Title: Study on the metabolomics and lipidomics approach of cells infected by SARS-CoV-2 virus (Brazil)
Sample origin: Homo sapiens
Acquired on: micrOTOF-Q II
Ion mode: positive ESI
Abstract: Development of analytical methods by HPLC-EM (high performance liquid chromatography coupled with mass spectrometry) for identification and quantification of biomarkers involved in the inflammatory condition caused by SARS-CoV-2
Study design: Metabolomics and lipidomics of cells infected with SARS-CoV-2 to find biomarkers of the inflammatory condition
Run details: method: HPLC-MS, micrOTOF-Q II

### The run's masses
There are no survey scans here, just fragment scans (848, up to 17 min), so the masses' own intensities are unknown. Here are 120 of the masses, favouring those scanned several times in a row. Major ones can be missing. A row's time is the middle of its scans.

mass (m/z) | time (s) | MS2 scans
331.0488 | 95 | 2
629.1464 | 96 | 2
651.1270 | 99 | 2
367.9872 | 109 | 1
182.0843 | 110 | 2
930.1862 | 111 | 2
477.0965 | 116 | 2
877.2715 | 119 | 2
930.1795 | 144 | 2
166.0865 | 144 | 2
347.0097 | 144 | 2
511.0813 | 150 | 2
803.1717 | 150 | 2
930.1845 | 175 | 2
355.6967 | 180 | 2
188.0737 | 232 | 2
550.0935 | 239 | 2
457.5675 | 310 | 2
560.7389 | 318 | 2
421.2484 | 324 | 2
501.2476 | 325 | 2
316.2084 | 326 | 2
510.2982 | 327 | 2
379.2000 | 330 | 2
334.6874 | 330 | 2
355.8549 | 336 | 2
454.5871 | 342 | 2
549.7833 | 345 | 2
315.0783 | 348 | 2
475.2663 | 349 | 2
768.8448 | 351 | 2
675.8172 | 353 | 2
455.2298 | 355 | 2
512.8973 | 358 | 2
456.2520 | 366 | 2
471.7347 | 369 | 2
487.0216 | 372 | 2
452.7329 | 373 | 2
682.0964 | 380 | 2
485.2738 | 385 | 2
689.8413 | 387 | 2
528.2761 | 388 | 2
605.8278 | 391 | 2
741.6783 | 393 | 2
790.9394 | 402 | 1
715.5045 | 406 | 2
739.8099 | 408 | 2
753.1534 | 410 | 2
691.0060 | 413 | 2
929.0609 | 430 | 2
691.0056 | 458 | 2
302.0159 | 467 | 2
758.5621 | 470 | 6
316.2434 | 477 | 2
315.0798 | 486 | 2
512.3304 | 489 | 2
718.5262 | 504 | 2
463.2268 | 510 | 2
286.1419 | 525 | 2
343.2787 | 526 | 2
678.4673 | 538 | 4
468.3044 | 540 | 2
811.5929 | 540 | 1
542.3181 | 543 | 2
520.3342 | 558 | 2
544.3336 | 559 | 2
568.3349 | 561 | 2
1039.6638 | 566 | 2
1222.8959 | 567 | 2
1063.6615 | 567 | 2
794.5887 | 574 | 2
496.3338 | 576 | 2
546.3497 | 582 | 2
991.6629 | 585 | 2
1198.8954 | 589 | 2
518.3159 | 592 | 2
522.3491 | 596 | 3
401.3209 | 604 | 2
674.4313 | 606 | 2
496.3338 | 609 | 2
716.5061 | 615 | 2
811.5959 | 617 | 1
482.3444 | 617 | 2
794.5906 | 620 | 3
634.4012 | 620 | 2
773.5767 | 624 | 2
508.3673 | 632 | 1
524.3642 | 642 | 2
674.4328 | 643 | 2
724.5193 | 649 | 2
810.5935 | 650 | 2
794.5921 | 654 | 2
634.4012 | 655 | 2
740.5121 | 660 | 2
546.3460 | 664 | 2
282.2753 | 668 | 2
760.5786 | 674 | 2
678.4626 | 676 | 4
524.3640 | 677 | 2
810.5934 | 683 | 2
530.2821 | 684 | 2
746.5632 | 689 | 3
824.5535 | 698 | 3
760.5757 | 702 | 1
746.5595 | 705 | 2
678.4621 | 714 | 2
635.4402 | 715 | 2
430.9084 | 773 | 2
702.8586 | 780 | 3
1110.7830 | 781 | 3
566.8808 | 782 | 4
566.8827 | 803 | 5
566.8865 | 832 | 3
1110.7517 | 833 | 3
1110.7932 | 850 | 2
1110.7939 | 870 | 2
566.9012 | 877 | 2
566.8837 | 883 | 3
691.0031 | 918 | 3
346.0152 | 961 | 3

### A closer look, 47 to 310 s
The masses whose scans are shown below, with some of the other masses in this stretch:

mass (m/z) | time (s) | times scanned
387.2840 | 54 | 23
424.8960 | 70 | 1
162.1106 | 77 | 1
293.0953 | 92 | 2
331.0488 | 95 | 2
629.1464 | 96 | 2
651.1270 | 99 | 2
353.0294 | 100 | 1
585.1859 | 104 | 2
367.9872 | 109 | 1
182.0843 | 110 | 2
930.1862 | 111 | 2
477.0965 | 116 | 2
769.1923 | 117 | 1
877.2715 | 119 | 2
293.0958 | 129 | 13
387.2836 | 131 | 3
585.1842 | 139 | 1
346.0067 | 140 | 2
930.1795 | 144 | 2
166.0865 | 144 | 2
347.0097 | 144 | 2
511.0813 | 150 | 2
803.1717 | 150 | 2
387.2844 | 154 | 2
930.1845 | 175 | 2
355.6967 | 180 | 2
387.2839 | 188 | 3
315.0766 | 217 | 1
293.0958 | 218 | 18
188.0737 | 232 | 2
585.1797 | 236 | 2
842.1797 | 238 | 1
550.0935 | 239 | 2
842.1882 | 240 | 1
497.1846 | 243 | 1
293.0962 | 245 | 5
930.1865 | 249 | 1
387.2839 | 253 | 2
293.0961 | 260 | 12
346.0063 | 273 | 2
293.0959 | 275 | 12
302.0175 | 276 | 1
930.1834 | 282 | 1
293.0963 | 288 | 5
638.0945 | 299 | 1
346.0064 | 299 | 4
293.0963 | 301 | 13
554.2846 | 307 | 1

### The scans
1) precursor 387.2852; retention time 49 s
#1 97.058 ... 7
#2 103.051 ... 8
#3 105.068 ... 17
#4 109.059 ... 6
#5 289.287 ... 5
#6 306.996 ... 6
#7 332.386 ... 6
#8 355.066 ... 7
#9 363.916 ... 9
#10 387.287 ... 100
Best ion formula, uncertain: C25H39O3+. This scan alone may not settle the call.

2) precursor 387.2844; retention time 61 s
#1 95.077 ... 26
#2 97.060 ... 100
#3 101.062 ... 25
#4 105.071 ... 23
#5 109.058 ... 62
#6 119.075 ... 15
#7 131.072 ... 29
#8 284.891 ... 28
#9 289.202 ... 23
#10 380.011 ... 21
Composition C25H39O3+; not identified further. This scan alone may not settle the call. Some main peaks are unassigned, so the spectrum may be mixed.

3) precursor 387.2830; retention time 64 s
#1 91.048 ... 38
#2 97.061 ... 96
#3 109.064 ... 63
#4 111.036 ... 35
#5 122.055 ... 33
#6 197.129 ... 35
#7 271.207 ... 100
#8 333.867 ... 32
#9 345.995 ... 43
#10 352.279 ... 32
Best ion formula, uncertain: C25H39O3+. This scan alone may not settle the call. Some main peaks are unassigned, so the spectrum may be mixed.

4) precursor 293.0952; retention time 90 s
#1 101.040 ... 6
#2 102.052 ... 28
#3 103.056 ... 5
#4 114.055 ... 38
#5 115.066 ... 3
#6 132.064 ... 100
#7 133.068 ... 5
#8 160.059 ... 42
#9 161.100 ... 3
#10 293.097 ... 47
Best structure, with high confidence: EDTA, O=C(O)CN(CCN(CC(=O)O)CC(=O)O)CC(=O)O (C10H16N2O8, [M+H]+). (p = 0.94). Likely class: Carboxylic acids and derivatives.
Ranked candidates for C10H16N2O8 [M+H]+:
EDTA, O=C(O)CN(CCN(CC(=O)O)CC(=O)O)CC(=O)O (0.94)
something else (0.06)
Peak formulas, by exact mass:
m/z 114.055 C5H8NO2+ (loss of C5H9NO6)
m/z 132.064 C5H10NO3+ (loss of C5H7NO5)
m/z 160.059 C6H10NO4+ (piece *CCN(CC(=O)O)CC(=O)O)
m/z 293.097 precursor

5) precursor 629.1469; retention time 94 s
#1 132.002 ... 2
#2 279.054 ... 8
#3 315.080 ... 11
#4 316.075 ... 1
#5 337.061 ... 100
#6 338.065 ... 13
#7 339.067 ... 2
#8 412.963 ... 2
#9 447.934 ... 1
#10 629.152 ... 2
Tentative formulas, best first: C28H30NaO15+ 0.13.

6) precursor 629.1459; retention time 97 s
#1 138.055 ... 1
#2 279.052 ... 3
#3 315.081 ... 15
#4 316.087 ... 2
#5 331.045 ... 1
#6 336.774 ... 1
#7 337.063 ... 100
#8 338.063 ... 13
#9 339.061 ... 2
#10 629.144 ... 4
Tentative formulas, best first: C30H29O15+ 0.41.

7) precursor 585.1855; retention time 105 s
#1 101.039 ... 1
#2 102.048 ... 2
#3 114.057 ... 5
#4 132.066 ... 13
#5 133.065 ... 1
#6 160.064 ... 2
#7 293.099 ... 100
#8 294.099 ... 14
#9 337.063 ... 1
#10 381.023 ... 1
Composition C20H33N4O16+; not identified further. (p = 0.98). Likely class: Carboxylic acids and derivatives.
Peak formulas, by exact mass:
m/z 132.066 C5H10NO3+
m/z 294.099 C17H14N2O3+•

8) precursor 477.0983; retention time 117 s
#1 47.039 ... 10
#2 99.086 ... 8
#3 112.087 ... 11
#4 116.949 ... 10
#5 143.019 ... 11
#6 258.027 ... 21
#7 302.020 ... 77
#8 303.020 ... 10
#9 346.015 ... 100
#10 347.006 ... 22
Tentative formulas, best first: C14H23N4NaO11P+ 0.09.

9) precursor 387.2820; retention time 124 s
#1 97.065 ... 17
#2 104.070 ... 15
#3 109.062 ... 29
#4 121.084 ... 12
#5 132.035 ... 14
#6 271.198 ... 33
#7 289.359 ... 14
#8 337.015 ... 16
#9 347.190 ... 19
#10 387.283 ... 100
Fragments with one fitting formula: 121.084 C5H13O3+, 104.070 C4H10NO2+, 97.065 C6H9O+.

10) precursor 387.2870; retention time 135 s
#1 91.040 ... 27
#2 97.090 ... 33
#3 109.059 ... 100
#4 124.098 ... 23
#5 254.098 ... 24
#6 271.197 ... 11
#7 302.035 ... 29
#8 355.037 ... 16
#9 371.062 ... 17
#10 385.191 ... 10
Best ion formula, uncertain: C25H39O3+. Some main peaks are unassigned, so the spectrum may be mixed.

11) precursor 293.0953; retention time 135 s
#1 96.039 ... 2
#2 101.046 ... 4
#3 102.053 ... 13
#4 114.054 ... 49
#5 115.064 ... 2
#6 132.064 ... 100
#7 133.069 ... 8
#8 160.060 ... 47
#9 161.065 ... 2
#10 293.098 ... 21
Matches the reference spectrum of EDTA. Formula C10H16N2O8, ion [M+H]+, structure O=C(O)CN(CCN(CC(=O)O)CC(=O)O)CC(=O)O. (Carboxylic acids and derivatives).
Peak formulas, by exact mass:
m/z 114.054 C5H8NO2+ (loss of C5H9NO6)
m/z 132.064 C5H10NO3+ (loss of C5H7NO5)
m/z 160.060 C6H10NO4+ (piece *CCN(CC(=O)O)CC(=O)O)
m/z 293.098 precursor

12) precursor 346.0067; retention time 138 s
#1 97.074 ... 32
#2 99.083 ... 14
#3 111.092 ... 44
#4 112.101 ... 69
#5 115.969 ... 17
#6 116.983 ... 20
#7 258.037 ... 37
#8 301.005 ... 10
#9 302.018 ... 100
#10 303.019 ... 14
Losses from the precursor: CO2 to 302.018. Fragments with one fitting formula: 111.092 C6H11N2+.

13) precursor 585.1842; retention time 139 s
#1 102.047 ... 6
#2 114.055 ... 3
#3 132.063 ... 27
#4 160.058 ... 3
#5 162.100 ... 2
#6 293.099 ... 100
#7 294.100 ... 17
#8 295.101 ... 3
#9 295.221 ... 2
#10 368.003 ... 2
Composition C20H33N4O16+; not identified further. (p = 0.98) Likely class: Carboxylic acids and derivatives.

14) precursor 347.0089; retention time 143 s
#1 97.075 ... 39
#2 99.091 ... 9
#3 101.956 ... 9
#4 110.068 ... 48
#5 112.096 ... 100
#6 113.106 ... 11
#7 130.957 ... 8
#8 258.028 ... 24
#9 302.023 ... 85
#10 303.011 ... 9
Fragments with one fitting formula: 113.106 C6H13N2+, 99.091 C5H11N2+.

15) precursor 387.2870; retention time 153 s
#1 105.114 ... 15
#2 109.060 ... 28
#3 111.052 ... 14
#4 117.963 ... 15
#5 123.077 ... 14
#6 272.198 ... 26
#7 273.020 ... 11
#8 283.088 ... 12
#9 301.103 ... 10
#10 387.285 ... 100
Best ion formula, uncertain: C25H39O3+. This scan alone may not settle the call. Some main peaks are unassigned, so the spectrum may be mixed.

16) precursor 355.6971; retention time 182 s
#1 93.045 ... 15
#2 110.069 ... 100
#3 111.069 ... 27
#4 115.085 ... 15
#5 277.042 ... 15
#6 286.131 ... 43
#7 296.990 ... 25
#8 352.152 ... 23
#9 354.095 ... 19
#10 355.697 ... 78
Fragments with one fitting formula: 115.085 C5H11N2O+.

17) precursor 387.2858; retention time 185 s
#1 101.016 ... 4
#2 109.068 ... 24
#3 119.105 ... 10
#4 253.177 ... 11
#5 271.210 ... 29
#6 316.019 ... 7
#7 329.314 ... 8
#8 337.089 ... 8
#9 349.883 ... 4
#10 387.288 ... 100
Best ion formula, uncertain: C25H39O3+.

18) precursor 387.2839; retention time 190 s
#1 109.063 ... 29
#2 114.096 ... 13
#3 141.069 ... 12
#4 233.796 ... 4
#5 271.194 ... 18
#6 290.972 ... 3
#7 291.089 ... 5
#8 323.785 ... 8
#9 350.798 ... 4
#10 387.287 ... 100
Best ion formula, uncertain: C25H39O3+. This scan alone may not settle the call.

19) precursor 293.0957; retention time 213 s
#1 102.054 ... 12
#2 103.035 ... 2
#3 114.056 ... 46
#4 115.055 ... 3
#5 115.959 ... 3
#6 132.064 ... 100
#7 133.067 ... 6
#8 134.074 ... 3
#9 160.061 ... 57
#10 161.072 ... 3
Likely EDTA, O=C(O)CN(CCN(CC(=O)O)CC(=O)O)CC(=O)O (C10H16N2O8, [M+H]+). (p = 0.88). Likely class: Carboxylic acids and derivatives. This scan alone may not settle the call.
Ranked candidates for C10H16N2O8 [M+H]+:
EDTA, O=C(O)CN(CCN(CC(=O)O)CC(=O)O)CC(=O)O (0.88)
something else (0.12)
Peak formulas, by exact mass:
m/z 102.054 C4H8NO2+ (loss of C6H9NO6)
m/z 132.064 C5H10NO3+ (loss of C5H7NO5)

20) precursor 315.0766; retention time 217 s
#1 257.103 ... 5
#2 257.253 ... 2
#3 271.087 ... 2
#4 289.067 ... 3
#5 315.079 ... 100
Composition C10H16N2NaO8+; not identified further. This ion alone may not settle the call.

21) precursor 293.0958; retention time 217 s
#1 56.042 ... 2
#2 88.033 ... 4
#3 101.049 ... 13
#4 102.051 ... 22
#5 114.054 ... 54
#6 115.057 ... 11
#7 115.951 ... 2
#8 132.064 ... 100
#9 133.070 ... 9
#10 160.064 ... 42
Likely EDTA, O=C(O)CN(CCN(CC(=O)O)CC(=O)O)CC(=O)O (C10H16N2O8, [M+H]+). This scan alone may not settle the call. (p = 0.76).
Ranked candidates for C10H16N2O8 [M+H]+:
EDTA, O=C(O)CN(CCN(CC(=O)O)CC(=O)O)CC(=O)O (0.76)
something else (0.24)
Peak formulas, by exact mass:
m/z 114.054 C5H8NO2+ (loss of C5H9NO6)
m/z 132.064 C5H10NO3+ (loss of C5H7NO5)

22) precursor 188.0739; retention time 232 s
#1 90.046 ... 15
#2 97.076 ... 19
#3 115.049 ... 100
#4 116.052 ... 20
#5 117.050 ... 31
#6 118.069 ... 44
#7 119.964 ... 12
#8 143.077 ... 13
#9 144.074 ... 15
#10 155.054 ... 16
Unassigned.

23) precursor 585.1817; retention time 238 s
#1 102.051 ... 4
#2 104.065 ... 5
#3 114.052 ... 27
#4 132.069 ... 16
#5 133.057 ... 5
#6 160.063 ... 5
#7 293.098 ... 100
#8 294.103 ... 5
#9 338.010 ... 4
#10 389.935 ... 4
Best ion formula, uncertain: C20H33N4O16+. This scan alone may not settle the call. (p = 0.78).
Peak formulas, by exact mass:
m/z 293.098 C10H17N2O8+

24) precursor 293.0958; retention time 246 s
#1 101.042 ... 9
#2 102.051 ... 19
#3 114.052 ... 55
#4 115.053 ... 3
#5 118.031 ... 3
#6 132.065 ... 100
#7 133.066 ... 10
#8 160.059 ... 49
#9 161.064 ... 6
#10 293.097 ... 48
Likely EDTA, O=C(O)CN(CCN(CC(=O)O)CC(=O)O)CC(=O)O (C10H16N2O8, [M+H]+). (p = 0.87). Likely class: Carboxylic acids and derivatives. This scan alone may not settle the call.
Ranked candidates for C10H16N2O8 [M+H]+:
EDTA, O=C(O)CN(CCN(CC(=O)O)CC(=O)O)CC(=O)O (0.87)
something else (0.13)
Peak formulas, by exact mass:
m/z 132.065 C5H10NO3+ (loss of C5H7NO5)
m/z 160.059 C6H10NO4+ (piece *CCN(CC(=O)O)CC(=O)O)
m/z 293.097 precursor

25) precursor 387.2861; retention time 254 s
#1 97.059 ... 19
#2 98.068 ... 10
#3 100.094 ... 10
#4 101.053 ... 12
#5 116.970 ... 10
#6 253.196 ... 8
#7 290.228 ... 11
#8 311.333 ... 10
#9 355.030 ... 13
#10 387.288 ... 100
Best ion formula, uncertain: C25H39O3+. This scan alone may not settle the call.

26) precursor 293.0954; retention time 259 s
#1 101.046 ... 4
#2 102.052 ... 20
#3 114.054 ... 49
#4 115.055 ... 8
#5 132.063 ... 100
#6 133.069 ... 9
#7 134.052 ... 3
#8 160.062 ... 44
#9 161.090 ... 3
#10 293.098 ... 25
Composition C10H17N2O8+; not identified further. This scan alone may not settle the call.

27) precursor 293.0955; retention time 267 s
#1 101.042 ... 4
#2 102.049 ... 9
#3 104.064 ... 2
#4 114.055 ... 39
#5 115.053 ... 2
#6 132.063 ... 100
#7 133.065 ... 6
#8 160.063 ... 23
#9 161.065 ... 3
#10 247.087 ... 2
Composition C10H17N2O8+; not identified further. This scan alone may not settle the call.

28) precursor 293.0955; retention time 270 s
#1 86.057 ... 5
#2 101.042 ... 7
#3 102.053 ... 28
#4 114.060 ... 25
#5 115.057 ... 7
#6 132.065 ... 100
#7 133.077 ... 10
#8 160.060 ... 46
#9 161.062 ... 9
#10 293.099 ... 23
[M+H]+ of C10H16N2O8; best candidate, uncertain: EDTA, O=C(O)CN(CCN(CC(=O)O)CC(=O)O)CC(=O)O. This scan alone may not settle the call. (p = 0.68).
Ranked candidates for C10H16N2O8 [M+H]+:
EDTA, O=C(O)CN(CCN(CC(=O)O)CC(=O)O)CC(=O)O (0.68)
O=COCN(CCN(CC(=O)O)CC(=O)O)CC(=O)O (0.04)
O=CC(O)N(CCN(CC(=O)O)CC(=O)O)CC(=O)O (0.04)
something else (0.24)
Peak formulas, by exact mass:
m/z 132.065 C5H10NO3+ (loss of C5H7NO5)
m/z 160.060 C6H10NO4+ (loss of C4H7NO4)
m/z 293.099 precursor

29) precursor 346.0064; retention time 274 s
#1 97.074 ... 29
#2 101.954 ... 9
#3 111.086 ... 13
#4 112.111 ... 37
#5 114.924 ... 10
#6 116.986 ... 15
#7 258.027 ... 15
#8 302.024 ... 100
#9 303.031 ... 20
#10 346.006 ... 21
Fragments with one fitting formula: 112.111 C7H14N+. Tentative formulas, best first: C8H14NO10P2+ 0.25.

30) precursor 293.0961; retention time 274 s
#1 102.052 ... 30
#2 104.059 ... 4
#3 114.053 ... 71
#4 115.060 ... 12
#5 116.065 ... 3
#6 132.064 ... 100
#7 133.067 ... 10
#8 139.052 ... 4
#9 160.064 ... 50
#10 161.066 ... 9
Likely EDTA, O=C(O)CN(CCN(CC(=O)O)CC(=O)O)CC(=O)O (C10H16N2O8, [M+H]+). This scan alone may not settle the call. (p = 0.70).
Ranked candidates for C10H16N2O8 [M+H]+:
EDTA, O=C(O)CN(CCN(CC(=O)O)CC(=O)O)CC(=O)O (0.70)
O=COCN(CCN(CC(=O)O)CC(=O)O)CC(=O)O (0.04)
O=CC(O)N(CCN(CC(=O)O)CC(=O)O)CC(=O)O (0.04)
something else (0.22)
Peak formulas, by exact mass:
m/z 132.064 C5H10NO3+ (loss of C5H7NO5)
m/z 160.064 C9H8N2O+•

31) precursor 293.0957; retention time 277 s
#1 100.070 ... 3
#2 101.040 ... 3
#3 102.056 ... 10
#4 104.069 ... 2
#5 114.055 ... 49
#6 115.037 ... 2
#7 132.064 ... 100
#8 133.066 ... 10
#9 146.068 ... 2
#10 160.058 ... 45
Likely EDTA, O=C(O)CN(CCN(CC(=O)O)CC(=O)O)CC(=O)O (C10H16N2O8, [M+H]+). This scan alone may not settle the call. (p = 0.70).
Ranked candidates for C10H16N2O8 [M+H]+:
EDTA, O=C(O)CN(CCN(CC(=O)O)CC(=O)O)CC(=O)O (0.70)
O=COCN(CCN(CC(=O)O)CC(=O)O)CC(=O)O (0.04)
O=CC(O)N(CCN(CC(=O)O)CC(=O)O)CC(=O)O (0.04)
something else (0.22)
Peak formulas, by exact mass:
m/z 114.055 C5H8NO2+ (loss of C5H9NO6)
m/z 132.064 C5H10NO3+ (loss of C5H7NO5)

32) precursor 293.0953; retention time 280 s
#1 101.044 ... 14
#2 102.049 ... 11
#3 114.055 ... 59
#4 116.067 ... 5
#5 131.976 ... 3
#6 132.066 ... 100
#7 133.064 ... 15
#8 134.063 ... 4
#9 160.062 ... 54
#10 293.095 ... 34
Likely EDTA, O=C(O)CN(CCN(CC(=O)O)CC(=O)O)CC(=O)O (C10H16N2O8, [M+H]+). (p = 0.87). Likely class: Carboxylic acids and derivatives.
Ranked candidates for C10H16N2O8 [M+H]+:
EDTA, O=C(O)CN(CCN(CC(=O)O)CC(=O)O)CC(=O)O (0.87)
something else (0.13)
Peak formulas, by exact mass:
m/z 114.055 C5H8NO2+ (loss of C5H9NO6)
m/z 132.066 C5H10NO3+ (loss of C5H7NO5)
m/z 133.064 C9H9O+
m/z 160.062 C9H8N2O+•
m/z 293.095 precursor

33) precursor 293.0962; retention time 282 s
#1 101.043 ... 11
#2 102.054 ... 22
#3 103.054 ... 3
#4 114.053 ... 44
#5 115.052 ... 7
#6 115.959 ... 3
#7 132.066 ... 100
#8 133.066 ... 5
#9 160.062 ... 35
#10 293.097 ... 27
Best structure, with high confidence: EDTA, O=C(O)CN(CCN(CC(=O)O)CC(=O)O)CC(=O)O (C10H16N2O8, [M+H]+).

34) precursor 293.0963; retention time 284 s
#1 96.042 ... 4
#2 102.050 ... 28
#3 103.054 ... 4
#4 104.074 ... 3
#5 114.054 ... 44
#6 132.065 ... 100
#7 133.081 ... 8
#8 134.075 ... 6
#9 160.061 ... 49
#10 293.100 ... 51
Fragments with one fitting formula: 132.065 C5H10NO3+, 114.054 C5H8NO2+.

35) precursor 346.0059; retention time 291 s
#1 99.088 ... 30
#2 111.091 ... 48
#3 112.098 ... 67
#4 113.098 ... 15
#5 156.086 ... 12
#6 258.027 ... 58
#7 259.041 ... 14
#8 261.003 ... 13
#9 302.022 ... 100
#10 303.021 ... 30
Fragments with one fitting formula: 111.091 C6H11N2+.

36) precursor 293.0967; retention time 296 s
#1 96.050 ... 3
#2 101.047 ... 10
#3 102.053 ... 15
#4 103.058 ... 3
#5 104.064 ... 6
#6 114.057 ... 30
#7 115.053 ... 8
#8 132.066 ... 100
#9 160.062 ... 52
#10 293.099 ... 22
Best ion formula, uncertain: C10H17N2O8+. This scan alone may not settle the call.

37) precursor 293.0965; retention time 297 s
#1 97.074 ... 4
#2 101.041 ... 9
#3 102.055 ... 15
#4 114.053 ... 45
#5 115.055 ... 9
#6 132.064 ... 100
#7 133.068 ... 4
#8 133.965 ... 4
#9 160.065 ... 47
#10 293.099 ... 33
[M+H]+ of C10H16N2O8; best candidate, uncertain: EDTA, O=C(O)CN(CCN(CC(=O)O)CC(=O)O)CC(=O)O. This scan alone may not settle the call. (p = 0.67).
Ranked candidates for C10H16N2O8 [M+H]+:
EDTA, O=C(O)CN(CCN(CC(=O)O)CC(=O)O)CC(=O)O (0.67)
O=CC(O)N(CCN(CC(=O)O)CC(=O)O)CC(=O)O (0.04)
CC(=O)ON(CCN(CC(=O)O)CC(=O)O)CC(=O)O (0.04)
O=COCN(CCN(CC(=O)O)CC(=O)O)CC(=O)O (0.03)
something else (0.22)
Peak formulas, by exact mass:
m/z 102.055 C4H8NO2+ (loss of C6H9NO6)
m/z 132.064 C5H10NO3+ (loss of C5H7NO5)
m/z 293.099 precursor

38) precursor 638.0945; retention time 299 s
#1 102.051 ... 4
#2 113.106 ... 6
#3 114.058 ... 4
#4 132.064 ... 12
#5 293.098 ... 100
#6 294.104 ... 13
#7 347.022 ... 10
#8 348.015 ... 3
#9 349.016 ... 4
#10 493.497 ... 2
Fragments with one fitting formula: 132.064 C5H10NO3+, 113.106 C6H13N2+.

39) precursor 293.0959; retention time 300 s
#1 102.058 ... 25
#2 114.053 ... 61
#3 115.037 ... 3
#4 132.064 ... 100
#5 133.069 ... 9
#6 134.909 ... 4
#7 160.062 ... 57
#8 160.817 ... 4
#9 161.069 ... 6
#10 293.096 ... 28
[M+H]+ of C10H16N2O8; best candidate, uncertain: EDTA, O=C(O)CN(CCN(CC(=O)O)CC(=O)O)CC(=O)O. (p = 0.62). Likely class: Carboxylic acids and derivatives. This scan alone may not settle the call.
Ranked candidates for C10H16N2O8 [M+H]+:
EDTA, O=C(O)CN(CCN(CC(=O)O)CC(=O)O)CC(=O)O (0.62)
O=COCN(CCN(CC(=O)O)CC(=O)O)COC=O (0.06)
O=COCN(CCN(CC(=O)O)CC(=O)O)CC(=O)O (0.04)
CC(=O)ON(CCN(CC(=O)O)CC(=O)O)CC(=O)O (0.04)
O=CC(O)N(CCN(CC(=O)O)CC(=O)O)CC(=O)O (0.03)
something else (0.21)
Peak formulas, by exact mass:
m/z 132.064 C5H10NO3+ (loss of C5H7NO5)
m/z 160.062 C9H8N2O+•
m/z 161.069 C9H9N2O+
m/z 293.096 precursor

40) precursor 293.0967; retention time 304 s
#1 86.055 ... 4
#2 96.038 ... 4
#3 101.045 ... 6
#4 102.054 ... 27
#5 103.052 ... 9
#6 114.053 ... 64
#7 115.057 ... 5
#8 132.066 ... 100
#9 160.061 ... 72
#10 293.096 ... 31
Composition C10H17N2O8+; not identified further. This scan alone may not settle the call.

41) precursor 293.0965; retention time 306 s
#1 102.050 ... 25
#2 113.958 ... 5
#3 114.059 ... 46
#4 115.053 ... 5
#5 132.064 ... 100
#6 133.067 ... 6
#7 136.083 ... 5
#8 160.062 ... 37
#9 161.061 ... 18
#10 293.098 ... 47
[M+H]+ of C10H16N2O8; best candidate, uncertain: EDTA, O=C(O)CN(CCN(CC(=O)O)CC(=O)O)CC(=O)O. This scan alone may not settle the call. (p = 0.64).
Ranked candidates for C10H16N2O8 [M+H]+:
EDTA, O=C(O)CN(CCN(CC(=O)O)CC(=O)O)CC(=O)O (0.64)
O=COCN(CCN(CC(=O)O)CC(=O)O)COC=O (0.06)
O=COCN(CCN(CC(=O)O)CC(=O)O)CC(=O)O (0.04)
CC(=O)ON(CCN(CC(=O)O)CC(=O)O)CC(=O)O (0.04)
O=CC(O)N(CCN(CC(=O)O)CC(=O)O)CC(=O)O (0.03)
something else (0.19)
Peak formulas, by exact mass:
m/z 115.053 C9H7+
m/z 132.064 C5H10NO3+ (loss of C5H7NO5)
m/z 160.062 C9H8N2O+•
m/z 293.098 precursor

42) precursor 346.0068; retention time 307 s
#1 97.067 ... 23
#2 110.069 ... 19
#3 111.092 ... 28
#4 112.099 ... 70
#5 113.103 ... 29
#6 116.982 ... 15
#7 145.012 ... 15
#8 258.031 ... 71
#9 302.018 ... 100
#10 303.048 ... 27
Losses from the precursor: CO2 to 302.018. Fragments with one fitting formula: 111.092 C6H11N2+.

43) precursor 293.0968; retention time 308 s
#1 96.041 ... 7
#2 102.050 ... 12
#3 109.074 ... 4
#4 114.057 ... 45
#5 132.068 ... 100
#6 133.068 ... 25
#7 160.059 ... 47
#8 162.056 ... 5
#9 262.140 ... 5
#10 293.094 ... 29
[M+H]+ of C10H16N2O8; best candidate, uncertain: EDTA, O=C(O)CN(CCN(CC(=O)O)CC(=O)O)CC(=O)O. This scan alone may not settle the call. (p = 0.68).
Ranked candidates for C10H16N2O8 [M+H]+:
EDTA, O=C(O)CN(CCN(CC(=O)O)CC(=O)O)CC(=O)O (0.68)
O=CC(O)N(CCN(CC(=O)O)CC(=O)O)CC(=O)O (0.05)
something else (0.27)
Peak formulas, by exact mass:
m/z 132.068 C8H8N2+•
m/z 160.059 C6H10NO4+ (loss of C4H7NO4)
m/z 293.094 precursor

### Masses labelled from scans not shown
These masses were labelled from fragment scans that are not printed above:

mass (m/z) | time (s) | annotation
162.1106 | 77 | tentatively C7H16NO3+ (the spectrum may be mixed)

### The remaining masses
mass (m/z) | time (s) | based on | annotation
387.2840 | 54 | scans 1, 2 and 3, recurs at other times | tentatively C25H39O3+ (perhaps background, or a peak's tail)
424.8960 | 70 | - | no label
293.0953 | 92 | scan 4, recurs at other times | EDTA, C10H16N2O8 [M+H]+, usually a lab contaminant (perhaps background, or a peak's tail)
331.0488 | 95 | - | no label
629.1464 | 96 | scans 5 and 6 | no label
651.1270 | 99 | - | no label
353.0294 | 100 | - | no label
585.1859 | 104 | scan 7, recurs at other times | C20H33N4O16+ (perhaps background, or a peak's tail)
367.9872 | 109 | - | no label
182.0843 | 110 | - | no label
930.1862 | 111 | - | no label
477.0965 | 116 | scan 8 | no label
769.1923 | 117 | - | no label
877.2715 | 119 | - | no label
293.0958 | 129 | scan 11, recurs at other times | putatively EDTA, C10H16N2O8 [M+H]+, usually a lab contaminant (perhaps background, or a peak's tail)
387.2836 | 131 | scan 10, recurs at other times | tentatively C25H39O3+ (the spectrum may be mixed) (perhaps background, or a peak's tail)
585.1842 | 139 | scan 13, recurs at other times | C20H33N4O16+ (perhaps background, or a peak's tail)
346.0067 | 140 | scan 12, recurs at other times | no label (perhaps background, or a peak's tail)
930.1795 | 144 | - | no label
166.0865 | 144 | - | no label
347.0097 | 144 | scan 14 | no label
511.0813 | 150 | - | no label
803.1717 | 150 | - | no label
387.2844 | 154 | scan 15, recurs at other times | tentatively C25H39O3+ (the spectrum may be mixed) (perhaps background, or a peak's tail)
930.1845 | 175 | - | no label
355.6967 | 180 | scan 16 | no label
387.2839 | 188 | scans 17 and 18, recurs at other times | tentatively C25H39O3+ (perhaps background, or a peak's tail)
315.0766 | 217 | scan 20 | probably C10H16N2NaO8+
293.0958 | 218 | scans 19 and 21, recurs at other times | likely EDTA, C10H16N2O8 [M+H]+, usually a lab contaminant (perhaps background, or a peak's tail)
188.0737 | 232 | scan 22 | no label
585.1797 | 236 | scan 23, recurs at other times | tentatively C20H33N4O16+ (perhaps background, or a peak's tail)
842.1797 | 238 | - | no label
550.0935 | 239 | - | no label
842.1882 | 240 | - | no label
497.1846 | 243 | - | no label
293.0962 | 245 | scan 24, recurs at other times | likely EDTA, C10H16N2O8 [M+H]+, usually a lab contaminant (perhaps background, or a peak's tail)
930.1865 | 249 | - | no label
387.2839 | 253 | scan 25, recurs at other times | tentatively C25H39O3+ (perhaps background, or a peak's tail)
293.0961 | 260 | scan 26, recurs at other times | probably C10H17N2O8+ (perhaps background, or a peak's tail)
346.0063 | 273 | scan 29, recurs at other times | no label (perhaps background, or a peak's tail)
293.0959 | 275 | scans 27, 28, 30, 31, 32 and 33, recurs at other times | likely EDTA, C10H16N2O8 [M+H]+, usually a lab contaminant (perhaps background, or a peak's tail)
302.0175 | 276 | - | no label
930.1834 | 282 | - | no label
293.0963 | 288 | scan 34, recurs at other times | no label (perhaps background, or a peak's tail)
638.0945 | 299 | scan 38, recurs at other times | no label (perhaps background, or a peak's tail)
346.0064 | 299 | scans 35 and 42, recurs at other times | no label (perhaps background, or a peak's tail)
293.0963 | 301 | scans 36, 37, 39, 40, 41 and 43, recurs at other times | tentatively EDTA, C10H16N2O8 [M+H]+, usually a lab contaminant (perhaps background, or a peak's tail)
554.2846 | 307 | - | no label